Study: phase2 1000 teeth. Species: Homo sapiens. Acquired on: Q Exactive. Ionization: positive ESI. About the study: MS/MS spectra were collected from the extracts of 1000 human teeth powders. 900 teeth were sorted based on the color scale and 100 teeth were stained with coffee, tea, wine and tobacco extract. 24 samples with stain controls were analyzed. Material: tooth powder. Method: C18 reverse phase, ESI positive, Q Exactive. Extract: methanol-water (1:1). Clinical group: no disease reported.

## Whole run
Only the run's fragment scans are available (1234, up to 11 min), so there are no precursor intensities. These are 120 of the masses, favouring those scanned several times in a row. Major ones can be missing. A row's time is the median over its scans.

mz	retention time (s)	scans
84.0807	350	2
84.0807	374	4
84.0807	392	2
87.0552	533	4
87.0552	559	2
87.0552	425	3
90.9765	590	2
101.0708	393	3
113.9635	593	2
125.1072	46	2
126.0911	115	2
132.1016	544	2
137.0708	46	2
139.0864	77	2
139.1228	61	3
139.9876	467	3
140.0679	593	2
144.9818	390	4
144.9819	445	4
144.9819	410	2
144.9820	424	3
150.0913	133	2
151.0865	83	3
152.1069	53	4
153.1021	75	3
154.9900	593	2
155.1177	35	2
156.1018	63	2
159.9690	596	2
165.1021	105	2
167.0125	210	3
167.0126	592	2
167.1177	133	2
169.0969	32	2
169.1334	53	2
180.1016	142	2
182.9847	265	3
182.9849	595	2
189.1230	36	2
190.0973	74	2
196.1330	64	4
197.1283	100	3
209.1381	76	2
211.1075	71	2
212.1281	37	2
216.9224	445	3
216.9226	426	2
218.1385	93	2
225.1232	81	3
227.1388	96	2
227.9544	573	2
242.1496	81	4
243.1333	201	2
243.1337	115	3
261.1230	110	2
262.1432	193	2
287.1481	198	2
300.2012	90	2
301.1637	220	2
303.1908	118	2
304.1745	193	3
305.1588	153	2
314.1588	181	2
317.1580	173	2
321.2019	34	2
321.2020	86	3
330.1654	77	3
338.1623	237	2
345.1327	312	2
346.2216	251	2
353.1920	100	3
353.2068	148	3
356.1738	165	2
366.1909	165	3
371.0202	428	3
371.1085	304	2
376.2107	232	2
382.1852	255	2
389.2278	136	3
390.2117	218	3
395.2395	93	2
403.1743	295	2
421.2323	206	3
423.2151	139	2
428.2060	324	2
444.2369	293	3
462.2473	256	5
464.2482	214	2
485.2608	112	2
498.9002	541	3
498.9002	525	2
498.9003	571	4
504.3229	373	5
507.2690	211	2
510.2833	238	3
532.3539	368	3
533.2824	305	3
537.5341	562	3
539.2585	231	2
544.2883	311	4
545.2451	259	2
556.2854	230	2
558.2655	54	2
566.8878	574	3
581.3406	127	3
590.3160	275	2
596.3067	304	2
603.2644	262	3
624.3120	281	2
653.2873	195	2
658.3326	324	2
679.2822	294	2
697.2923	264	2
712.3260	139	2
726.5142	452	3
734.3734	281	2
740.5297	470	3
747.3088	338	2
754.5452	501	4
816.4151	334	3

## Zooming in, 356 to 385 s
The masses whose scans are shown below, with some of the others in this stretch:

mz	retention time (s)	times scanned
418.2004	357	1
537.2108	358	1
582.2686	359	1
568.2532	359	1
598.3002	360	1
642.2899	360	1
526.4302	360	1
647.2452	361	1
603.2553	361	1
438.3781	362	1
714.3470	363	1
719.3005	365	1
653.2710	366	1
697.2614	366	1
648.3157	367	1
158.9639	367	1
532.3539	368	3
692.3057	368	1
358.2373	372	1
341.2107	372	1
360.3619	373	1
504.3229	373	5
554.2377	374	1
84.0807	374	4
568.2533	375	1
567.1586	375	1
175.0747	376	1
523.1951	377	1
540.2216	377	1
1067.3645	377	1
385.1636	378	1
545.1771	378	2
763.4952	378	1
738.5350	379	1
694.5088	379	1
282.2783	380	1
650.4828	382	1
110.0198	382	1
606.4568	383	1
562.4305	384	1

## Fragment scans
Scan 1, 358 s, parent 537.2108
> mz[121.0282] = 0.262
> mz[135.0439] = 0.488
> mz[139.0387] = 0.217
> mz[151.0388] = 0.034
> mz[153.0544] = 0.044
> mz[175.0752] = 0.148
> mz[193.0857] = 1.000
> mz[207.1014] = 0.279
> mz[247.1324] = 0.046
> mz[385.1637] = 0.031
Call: Ion C30H33O9+, likely [M+H]+ of C30H32O9; structure open. (p = 0.73). Class: Benzene and substituted derivatives.
Assigned peaks: 121.0282 = C7H5O2+; 135.0439 = C8H7O2+; 139.0387 = C7H7O3+; 153.0544 = C8H9O3+; 175.0752 = C11H11O2+; 193.0857 = C11H13O3+; 207.1014 = C12H15O3+; 247.1324 = C15H19O3+

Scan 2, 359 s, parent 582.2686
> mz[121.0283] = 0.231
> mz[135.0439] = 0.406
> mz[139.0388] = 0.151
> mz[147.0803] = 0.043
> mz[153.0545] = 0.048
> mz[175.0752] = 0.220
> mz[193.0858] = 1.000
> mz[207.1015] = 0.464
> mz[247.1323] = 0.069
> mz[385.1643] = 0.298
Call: Tentative formulas, best first: C32H40NO9+ 0.23.

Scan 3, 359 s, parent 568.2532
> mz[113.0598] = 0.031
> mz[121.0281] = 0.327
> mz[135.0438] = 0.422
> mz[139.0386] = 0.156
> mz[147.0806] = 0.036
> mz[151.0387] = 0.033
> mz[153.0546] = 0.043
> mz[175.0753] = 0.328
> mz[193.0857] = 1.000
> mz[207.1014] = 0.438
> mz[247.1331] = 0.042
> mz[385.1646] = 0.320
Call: Tentative composition C31H38NO9+. (p = 0.51).
Assigned peaks: 121.0281 = C7H5O2+; 135.0438 = C8H7O2+; 139.0386 = C7H7O3+; 153.0546 = C8H9O3+; 175.0753 = C11H11O2+; 193.0857 = C11H13O3+; 207.1014 = C12H15O3+; 247.1331 = C15H19O3+; 385.1646 = C22H25O6+

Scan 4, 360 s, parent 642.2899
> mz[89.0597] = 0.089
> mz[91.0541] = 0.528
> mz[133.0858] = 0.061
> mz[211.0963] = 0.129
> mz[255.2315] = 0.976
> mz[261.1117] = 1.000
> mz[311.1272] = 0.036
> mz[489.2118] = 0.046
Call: Small ions: 91.0541 C7H7+, 89.0597 C4H9O2+. Possible markers: 91.0541 (benzyl or tropylium). Tentative formulas, best first: C34H44NO11+ 0.19.

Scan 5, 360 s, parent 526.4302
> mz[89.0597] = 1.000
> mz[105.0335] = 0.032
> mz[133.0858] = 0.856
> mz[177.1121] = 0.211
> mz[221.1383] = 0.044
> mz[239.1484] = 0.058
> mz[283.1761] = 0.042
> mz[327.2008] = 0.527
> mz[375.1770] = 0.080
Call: Ion C27H60NO8+, likely [M+NH4]+ of C27H56O8; structure open. (p = 0.99).
Ranked candidates for C27H56O8 [M+NH4]+: CCCCCCCCCCCCCOCCOCCOCCOCCOCCOCCOCCO, p=19%; CCCCCCCCCCCC(C)OCCOCCOCCOCCOCCOCCOCCO (in silico), p=10%; other, p=71%
Assigned peaks: 239.1484 = C10H23O6+; 283.1761 = C12H27O7+; 327.2008 = C14H31O8+

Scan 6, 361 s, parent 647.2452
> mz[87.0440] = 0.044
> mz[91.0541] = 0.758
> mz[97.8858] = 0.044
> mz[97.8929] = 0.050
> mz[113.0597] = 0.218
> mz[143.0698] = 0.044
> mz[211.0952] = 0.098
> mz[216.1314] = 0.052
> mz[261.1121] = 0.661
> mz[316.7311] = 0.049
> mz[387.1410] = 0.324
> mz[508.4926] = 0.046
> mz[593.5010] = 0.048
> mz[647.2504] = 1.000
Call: Small ions: 91.0541 C7H7+, 87.0440 C4H7O2+. Possible markers: 91.0541 (benzyl or tropylium). Tentative formulas, best first: C34H40NaO11+ 0.18; C36H39O11+ 0.10.

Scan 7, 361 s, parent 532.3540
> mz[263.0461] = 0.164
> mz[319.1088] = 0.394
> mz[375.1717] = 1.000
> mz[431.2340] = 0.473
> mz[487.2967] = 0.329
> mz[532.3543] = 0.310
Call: Tentative composition C24H54NO9S+. This scan alone may not settle the call.

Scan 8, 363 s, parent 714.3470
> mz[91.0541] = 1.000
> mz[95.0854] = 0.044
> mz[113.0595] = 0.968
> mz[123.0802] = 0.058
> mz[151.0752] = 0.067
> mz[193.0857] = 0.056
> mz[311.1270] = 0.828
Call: Tentative composition C36H53NNaO12+. Another ion of the same compound would help confirm this. (p = 0.57).
Assigned peaks: 91.0541 = C7H7+; 95.0854 = C7H11+; 113.0595 = C6H9O2+; 123.0802 = C8H11O+; 151.0752 = C9H11O2+; 193.0857 = C11H13O3+

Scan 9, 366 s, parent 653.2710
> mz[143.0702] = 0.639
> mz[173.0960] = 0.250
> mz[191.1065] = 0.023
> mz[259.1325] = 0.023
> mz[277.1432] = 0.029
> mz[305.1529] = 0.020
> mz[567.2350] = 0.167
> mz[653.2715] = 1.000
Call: Tentative formulas, best first: C39H41O9+ 0.08.

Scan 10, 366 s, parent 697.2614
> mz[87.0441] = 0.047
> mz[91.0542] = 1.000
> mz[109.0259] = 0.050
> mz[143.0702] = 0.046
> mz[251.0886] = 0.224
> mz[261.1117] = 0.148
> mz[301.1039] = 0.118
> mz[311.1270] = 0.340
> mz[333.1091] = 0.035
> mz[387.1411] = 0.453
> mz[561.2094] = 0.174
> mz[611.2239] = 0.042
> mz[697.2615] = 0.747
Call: Small ions: 91.0542 C7H7+. Possible markers: 91.0542 (benzyl or tropylium). Tentative formulas, best first: C38H42NaO11+ 0.10.

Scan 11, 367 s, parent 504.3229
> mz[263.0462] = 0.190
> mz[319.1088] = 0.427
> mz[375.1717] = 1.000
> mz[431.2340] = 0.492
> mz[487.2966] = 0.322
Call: Tentatively CC(C)(C)c1cc2c(c(C(C)(C)C)c1)OP(=O)(O)Oc1c(cc(C(C)(C)C)cc1C(C)(C)C)C2 (C29H43O4P, [M+NH4]+). (p = 0.63).
Ranked candidates for C29H43O4P [M+NH4]+: CC(C)(C)c1cc2c(c(C(C)(C)C)c1)OP(=O)(O)Oc1c(cc(C(C)(C)C)cc1C(C)(C)C)C2, p=63%; other, p=37%
Assigned peaks: 263.0462 = C13H12O4P+; 319.1088 = C17H20O4P+; 375.1717 = C21H28O4P+; 431.2340 = C25H36O4P+ (C4H11N lost); 487.2966 = C29H44O4P+ (NH3 lost)

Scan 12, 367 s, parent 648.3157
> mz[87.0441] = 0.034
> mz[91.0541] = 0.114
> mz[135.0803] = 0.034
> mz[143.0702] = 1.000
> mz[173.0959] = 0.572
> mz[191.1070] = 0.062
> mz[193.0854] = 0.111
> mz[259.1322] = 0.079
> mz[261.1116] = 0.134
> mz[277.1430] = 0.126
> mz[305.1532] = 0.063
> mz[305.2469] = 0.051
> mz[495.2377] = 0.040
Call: Small ions: 91.0541 C7H7+. Tentative formulas, best first: C37H46NO9+ 0.11.

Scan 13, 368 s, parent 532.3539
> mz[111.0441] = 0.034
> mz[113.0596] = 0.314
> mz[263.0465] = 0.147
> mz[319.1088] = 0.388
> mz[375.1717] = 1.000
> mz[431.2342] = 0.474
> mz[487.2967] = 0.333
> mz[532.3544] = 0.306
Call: Tentative composition C24H54NO9S+. This scan alone may not settle the call.

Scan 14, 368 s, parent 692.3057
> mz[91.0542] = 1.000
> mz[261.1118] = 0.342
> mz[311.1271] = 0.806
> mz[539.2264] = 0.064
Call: Small ions: 91.0542 C7H7+. Possible markers: 91.0542 (benzyl or tropylium). Tentative formulas, best first: C38H46NO11+ 0.15.

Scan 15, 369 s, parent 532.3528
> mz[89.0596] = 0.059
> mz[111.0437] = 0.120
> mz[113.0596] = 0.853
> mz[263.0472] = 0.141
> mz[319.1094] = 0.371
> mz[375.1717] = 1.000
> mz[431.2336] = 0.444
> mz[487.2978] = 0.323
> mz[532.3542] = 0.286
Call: Tentative composition C24H54NO9S+. This scan alone may not settle the call.

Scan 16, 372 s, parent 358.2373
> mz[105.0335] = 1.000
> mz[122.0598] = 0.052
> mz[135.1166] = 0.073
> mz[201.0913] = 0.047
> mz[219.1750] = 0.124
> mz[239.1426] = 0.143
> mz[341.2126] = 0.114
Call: Composition C22H32NO3+; not identified further. (p = 0.99).
Assigned peaks: 105.0335 = C7H5O+; 135.1166 = C10H15+; 201.0913 = C13H13O2+; 219.1750 = C15H23O+; 239.1426 = C17H19O+; 341.2126 = C22H29O3+ (NH3 lost)

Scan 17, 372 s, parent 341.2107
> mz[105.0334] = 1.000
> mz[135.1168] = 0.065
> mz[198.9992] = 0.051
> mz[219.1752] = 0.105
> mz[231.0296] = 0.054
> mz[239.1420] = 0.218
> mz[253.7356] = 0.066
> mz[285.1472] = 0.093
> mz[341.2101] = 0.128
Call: Tentative composition C22H29O3+. (p = 0.88).
Ranked candidates for C22H28O3 [M+H]+: COc1cc(C(C)(C)C)c(OC(=O)c2ccccc2)c(C(C)(C)C)c1 (in silico), p=8%; CC1=C(C=CC(C)(O)C=COC(=O)c2ccccc2)C(C)(C)CCC1, p=5%; other, p=87%
Assigned peaks: 105.0334 = C7H5O+; 135.1168 = C10H15+; 219.1752 = C15H23O+; 239.1420 = C17H19O+; 285.1472 = C18H21O3+ (C4H8 lost); 341.2101 = C22H29O3+ precursor

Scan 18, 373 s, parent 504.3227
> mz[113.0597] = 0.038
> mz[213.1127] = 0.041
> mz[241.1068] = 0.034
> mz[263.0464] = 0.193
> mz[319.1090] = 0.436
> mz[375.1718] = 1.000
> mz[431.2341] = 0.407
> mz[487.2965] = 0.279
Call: Tentatively CC(C)(C)c1cc2c(c(C(C)(C)C)c1)OP(=O)(O)Oc1c(cc(C(C)(C)C)cc1C(C)(C)C)C2 (C29H43O4P, [M+NH4]+). (p = 0.63).
Ranked candidates for C29H43O4P [M+NH4]+: CC(C)(C)c1cc2c(c(C(C)(C)C)c1)OP(=O)(O)Oc1c(cc(C(C)(C)C)cc1C(C)(C)C)C2, p=63%; other, p=37%
Assigned peaks: 263.0464 = C13H12O4P+; 319.1090 = C17H20O4P+; 375.1718 = C21H28O4P+; 431.2341 = C25H36O4P+ (C4H11N lost); 487.2965 = C29H44O4P+ (NH3 lost)

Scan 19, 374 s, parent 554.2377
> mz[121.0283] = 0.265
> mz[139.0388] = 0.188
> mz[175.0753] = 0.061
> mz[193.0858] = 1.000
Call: Tentative formulas, best first: C30H36NO9+ 0.26.

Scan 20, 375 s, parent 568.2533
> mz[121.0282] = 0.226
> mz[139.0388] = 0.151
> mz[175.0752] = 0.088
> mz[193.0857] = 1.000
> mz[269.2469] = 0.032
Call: Tentative composition C31H38NO9+. (p = 0.51).
Assigned peaks: 121.0282 = C7H5O2+; 139.0388 = C7H7O3+; 175.0752 = C11H11O2+; 193.0857 = C11H13O3+

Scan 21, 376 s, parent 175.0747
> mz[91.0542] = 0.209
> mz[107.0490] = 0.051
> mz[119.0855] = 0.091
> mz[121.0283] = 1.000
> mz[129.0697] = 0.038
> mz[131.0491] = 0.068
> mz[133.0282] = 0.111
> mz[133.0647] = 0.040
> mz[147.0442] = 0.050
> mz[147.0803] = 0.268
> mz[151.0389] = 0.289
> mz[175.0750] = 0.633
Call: Composition C11H11O2+; not identified further. (p = 1.00).
Assigned peaks: 91.0542 = C7H7+ (C4H4O2 lost); 107.0490 = C7H7O+ (C4H4O lost); 119.0855 = C9H11+ (C2O2 lost); 121.0283 = C7H5O2+ (C4H6 lost); 131.0491 = C9H7O+ (C2H4O lost); 133.0282 = C8H5O2+ (C3H6 lost); 147.0442 = C9H7O2+ (C2H4 lost); 147.0803 = C10H11O+ (CO lost); 175.0750 = C11H11O2+ precursor

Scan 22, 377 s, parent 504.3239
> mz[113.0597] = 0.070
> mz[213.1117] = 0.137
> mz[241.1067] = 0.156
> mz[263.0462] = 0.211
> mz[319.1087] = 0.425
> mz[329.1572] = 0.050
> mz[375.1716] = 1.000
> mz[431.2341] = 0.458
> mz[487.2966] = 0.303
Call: Tentatively CC(C)(C)c1cc2c(c(C(C)(C)C)c1)OP(=O)(O)Oc1c(cc(C(C)(C)C)cc1C(C)(C)C)C2 (C29H43O4P, [M+NH4]+). (p = 0.62).
Ranked candidates for C29H43O4P [M+NH4]+: CC(C)(C)c1cc2c(c(C(C)(C)C)c1)OP(=O)(O)Oc1c(cc(C(C)(C)C)cc1C(C)(C)C)C2, p=62%; other, p=38%
Assigned peaks: 263.0462 = C13H12O4P+; 319.1087 = C17H20O4P+; 375.1716 = C21H28O4P+; 431.2341 = C25H36O4P+ (C4H11N lost); 487.2966 = C29H44O4P+ (NH3 lost)

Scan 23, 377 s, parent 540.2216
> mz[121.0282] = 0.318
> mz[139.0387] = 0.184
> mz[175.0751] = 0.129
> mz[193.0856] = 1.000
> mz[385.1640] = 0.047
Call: Ion C29H34NO9+, likely [M+NH4]+ of C29H30O9; structure open. Another ion of the same compound would help confirm this. (p = 0.78).
Assigned peaks: 121.0282 = C7H5O2+; 139.0387 = C7H7O3+; 175.0751 = C11H11O2+; 193.0856 = C11H13O3+; 385.1640 = C22H25O6+

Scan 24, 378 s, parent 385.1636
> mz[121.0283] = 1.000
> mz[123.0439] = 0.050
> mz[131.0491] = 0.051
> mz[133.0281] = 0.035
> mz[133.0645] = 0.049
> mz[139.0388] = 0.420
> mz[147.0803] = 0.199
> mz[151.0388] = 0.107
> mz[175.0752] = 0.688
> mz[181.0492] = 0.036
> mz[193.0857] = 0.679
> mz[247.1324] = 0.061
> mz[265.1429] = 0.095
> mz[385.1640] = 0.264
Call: Composition C22H25O6+; not identified further. (p = 0.95).
Assigned peaks: 121.0283 = C7H5O2+; 123.0439 = C7H7O2+; 131.0491 = C9H7O+; 133.0645 = C9H9O+; 139.0388 = C7H7O3+; 147.0803 = C10H11O+; 151.0388 = C8H7O3+; 175.0752 = C11H11O2+; 193.0857 = C11H13O3+; 247.1324 = C15H19O3+; 265.1429 = C15H21O4+; 385.1640 = C22H25O6+ precursor

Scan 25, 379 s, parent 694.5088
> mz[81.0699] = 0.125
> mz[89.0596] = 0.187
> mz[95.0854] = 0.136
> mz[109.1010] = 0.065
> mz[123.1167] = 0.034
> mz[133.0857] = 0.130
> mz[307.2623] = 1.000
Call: Ion C36H72NO11+, likely [M+NH4]+ of C36H68O11; structure open. (p = 0.93).
Ranked candidates for C36H68O11 [M+NH4]+: CCCCCC=CCC=CCCCCCCCC(=O)OCCOCCOCCOCCOCCOCCOCCOCCOCCO (in silico), p=22%; other, p=78%
Assigned peaks: 81.0699 = C6H9+; 89.0596 = C4H9O2+; 95.0854 = C7H11+; 109.1010 = C8H13+; 133.0857 = C6H13O3+; 307.2623 = C20H35O2+

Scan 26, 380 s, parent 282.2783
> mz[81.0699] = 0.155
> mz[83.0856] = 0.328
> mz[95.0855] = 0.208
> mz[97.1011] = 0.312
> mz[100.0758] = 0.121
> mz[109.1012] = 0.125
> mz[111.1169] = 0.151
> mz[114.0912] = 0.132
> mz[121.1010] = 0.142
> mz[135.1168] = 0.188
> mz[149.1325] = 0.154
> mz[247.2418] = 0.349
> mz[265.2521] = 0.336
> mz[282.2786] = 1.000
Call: C18H35NO, seen as [M+H]+: FA 18:1 amide.
Assigned peaks: 81.0699 = C6H9+; 83.0856 = C6H11+; 95.0855 = C7H11+; 97.1011 = C7H13+; 100.0758 = C5H10NO+; 109.1012 = C8H13+; 111.1169 = C8H15+; 114.0912 = C6H12NO+; 121.1010 = C9H13+; 135.1168 = C10H15+; 149.1325 = C11H17+; 247.2418 = C18H31+ (H2O + NH3 lost); 265.2521 = C18H33O+ (NH3 lost); 282.2786 = C18H36NO+ precursor

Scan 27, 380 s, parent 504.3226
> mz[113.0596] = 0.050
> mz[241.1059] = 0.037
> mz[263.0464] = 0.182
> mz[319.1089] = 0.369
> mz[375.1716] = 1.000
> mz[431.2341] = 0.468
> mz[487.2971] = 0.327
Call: Tentatively CC(C)(C)c1cc2c(c(C(C)(C)C)c1)OP(=O)(O)Oc1c(cc(C(C)(C)C)cc1C(C)(C)C)C2 (C29H43O4P, [M+NH4]+). (p = 0.63).
Ranked candidates for C29H43O4P [M+NH4]+: CC(C)(C)c1cc2c(c(C(C)(C)C)c1)OP(=O)(O)Oc1c(cc(C(C)(C)C)cc1C(C)(C)C)C2, p=63%; other, p=37%
Assigned peaks: 263.0464 = C13H12O4P+; 319.1089 = C17H20O4P+; 375.1716 = C21H28O4P+; 431.2341 = C25H36O4P+ (C4H11N lost); 487.2971 = C29H44O4P+ (NH3 lost)

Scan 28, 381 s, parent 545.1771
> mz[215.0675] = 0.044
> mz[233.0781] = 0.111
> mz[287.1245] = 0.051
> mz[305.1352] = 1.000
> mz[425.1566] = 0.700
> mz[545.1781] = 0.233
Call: Elutes with scan 23, and together they fit one molecule, C29H30O9, as [M+NH4]+ there and [M+Na]+ here. That would make the ion C29H30NaO9+.
Assigned peaks: 215.0675 = C11H12NaO3+; 233.0781 = C11H14NaO4+; 287.1245 = C15H20NaO4+; 305.1352 = C15H22NaO5+; 545.1781 = C29H30NaO9+ precursor

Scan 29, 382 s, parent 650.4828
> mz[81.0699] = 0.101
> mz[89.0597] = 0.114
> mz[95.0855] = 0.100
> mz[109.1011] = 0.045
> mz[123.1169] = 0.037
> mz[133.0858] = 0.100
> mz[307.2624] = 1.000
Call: Ion C34H68NO10+, likely [M+NH4]+ of C34H64O10; structure open. (p = 0.94).
Ranked candidates for C34H64O10 [M+NH4]+: CCCCCC=CCC=CCCCCCCCC(=O)OCCOCCOCCOCCOCCOCCOCCOCCO (in silico), p=19%; other, p=81%
Assigned peaks: 81.0699 = C6H9+; 95.0855 = C7H11+; 109.1011 = C8H13+; 307.2624 = C20H35O2+

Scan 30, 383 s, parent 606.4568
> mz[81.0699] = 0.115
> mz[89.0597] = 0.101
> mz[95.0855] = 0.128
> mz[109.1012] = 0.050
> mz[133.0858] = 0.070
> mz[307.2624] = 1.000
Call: Ion C32H64NO9+, likely [M+NH4]+ of C32H60O9; structure open. (p = 0.90).
Ranked candidates for C32H60O9 [M+NH4]+: CCCCCC=CCC=CCCCCCCCC(=O)OCCOCCOCCOCCOCCOCCOCCO (in silico), p=18%; other, p=82%
Assigned peaks: 81.0699 = C6H9+; 95.0855 = C7H11+; 109.1012 = C8H13+; 307.2624 = C20H35O2+

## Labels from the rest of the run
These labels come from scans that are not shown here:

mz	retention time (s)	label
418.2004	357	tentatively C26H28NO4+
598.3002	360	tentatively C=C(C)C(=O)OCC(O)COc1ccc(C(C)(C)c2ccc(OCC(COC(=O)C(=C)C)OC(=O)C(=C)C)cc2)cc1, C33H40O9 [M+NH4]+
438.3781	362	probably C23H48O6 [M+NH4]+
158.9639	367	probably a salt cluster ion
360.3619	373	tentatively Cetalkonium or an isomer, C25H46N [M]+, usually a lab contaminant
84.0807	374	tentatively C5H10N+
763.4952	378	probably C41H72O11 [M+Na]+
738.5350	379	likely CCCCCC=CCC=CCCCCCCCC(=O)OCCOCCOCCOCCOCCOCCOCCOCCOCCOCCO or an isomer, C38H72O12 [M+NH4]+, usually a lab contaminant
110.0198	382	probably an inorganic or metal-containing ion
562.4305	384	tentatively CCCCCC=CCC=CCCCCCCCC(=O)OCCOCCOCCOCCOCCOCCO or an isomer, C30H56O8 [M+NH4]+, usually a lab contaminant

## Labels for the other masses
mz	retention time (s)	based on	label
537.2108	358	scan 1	probably C30H32O9 [M+H]+
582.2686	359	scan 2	unknown
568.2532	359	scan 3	tentatively C31H38NO9+
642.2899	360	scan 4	unknown
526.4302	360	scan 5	probably C27H56O8 [M+NH4]+
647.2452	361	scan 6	unknown
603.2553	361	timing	probably [M+Na]+ of the molecule that gives 598.3002 (C33H40O9)
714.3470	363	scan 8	tentatively C36H53NNaO12+
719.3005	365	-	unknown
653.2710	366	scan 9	unknown
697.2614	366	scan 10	unknown
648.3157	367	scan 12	unknown
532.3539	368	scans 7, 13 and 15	tentatively C24H54NO9S+
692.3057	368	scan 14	unknown
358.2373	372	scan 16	C22H32NO3+
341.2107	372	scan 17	tentatively C22H29O3+
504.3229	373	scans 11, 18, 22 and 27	tentatively CC(C)(C)c1cc2c(c(C(C)(C)C)c1)OP(=O)(O)Oc1c(cc(C(C)(C)C)cc1C(C)(C)C)C2, C29H43O4P [M+NH4]+, usually a lab contaminant
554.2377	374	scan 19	unknown
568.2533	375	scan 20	tentatively C31H38NO9+
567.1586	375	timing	probably [M+2Na-H]+ of the molecule that gives 540.2216 (C29H30O9)
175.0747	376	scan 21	C11H11O2+
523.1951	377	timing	probably [M+H]+ of the molecule that gives 540.2216 (C29H30O9)
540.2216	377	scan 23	probably C29H30O9 [M+NH4]+
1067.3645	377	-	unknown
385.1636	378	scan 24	C22H25O6+
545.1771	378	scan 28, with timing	probably [M+Na]+ of the molecule that gives 540.2216 (C29H30O9)
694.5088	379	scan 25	probably C36H68O11 [M+NH4]+
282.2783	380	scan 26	putatively FA 18:1 amide, C18H35NO [M+H]+, usually a lab contaminant
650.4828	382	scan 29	probably C34H64O10 [M+NH4]+
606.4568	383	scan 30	probably C32H60O9 [M+NH4]+

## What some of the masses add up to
- At 360 s, 2 masses probably come from one molecule, tentatively C=C(C)C(=O)OCC(O)COc1ccc(C(C)(C)c2ccc(OCC(COC(=O)C(=C)C)OC(=O)C(=C)C)cc2)cc1 (C33H40O9): 598.3002 [M+NH4]+ and 603.2553 [M+Na]+.
- At 377 s, 4 masses probably come from one molecule, C29H30O9: 540.2216 [M+NH4]+, 523.1951 [M+H]+, 545.1771 [M+Na]+ and 567.1586 [M+2Na-H]+.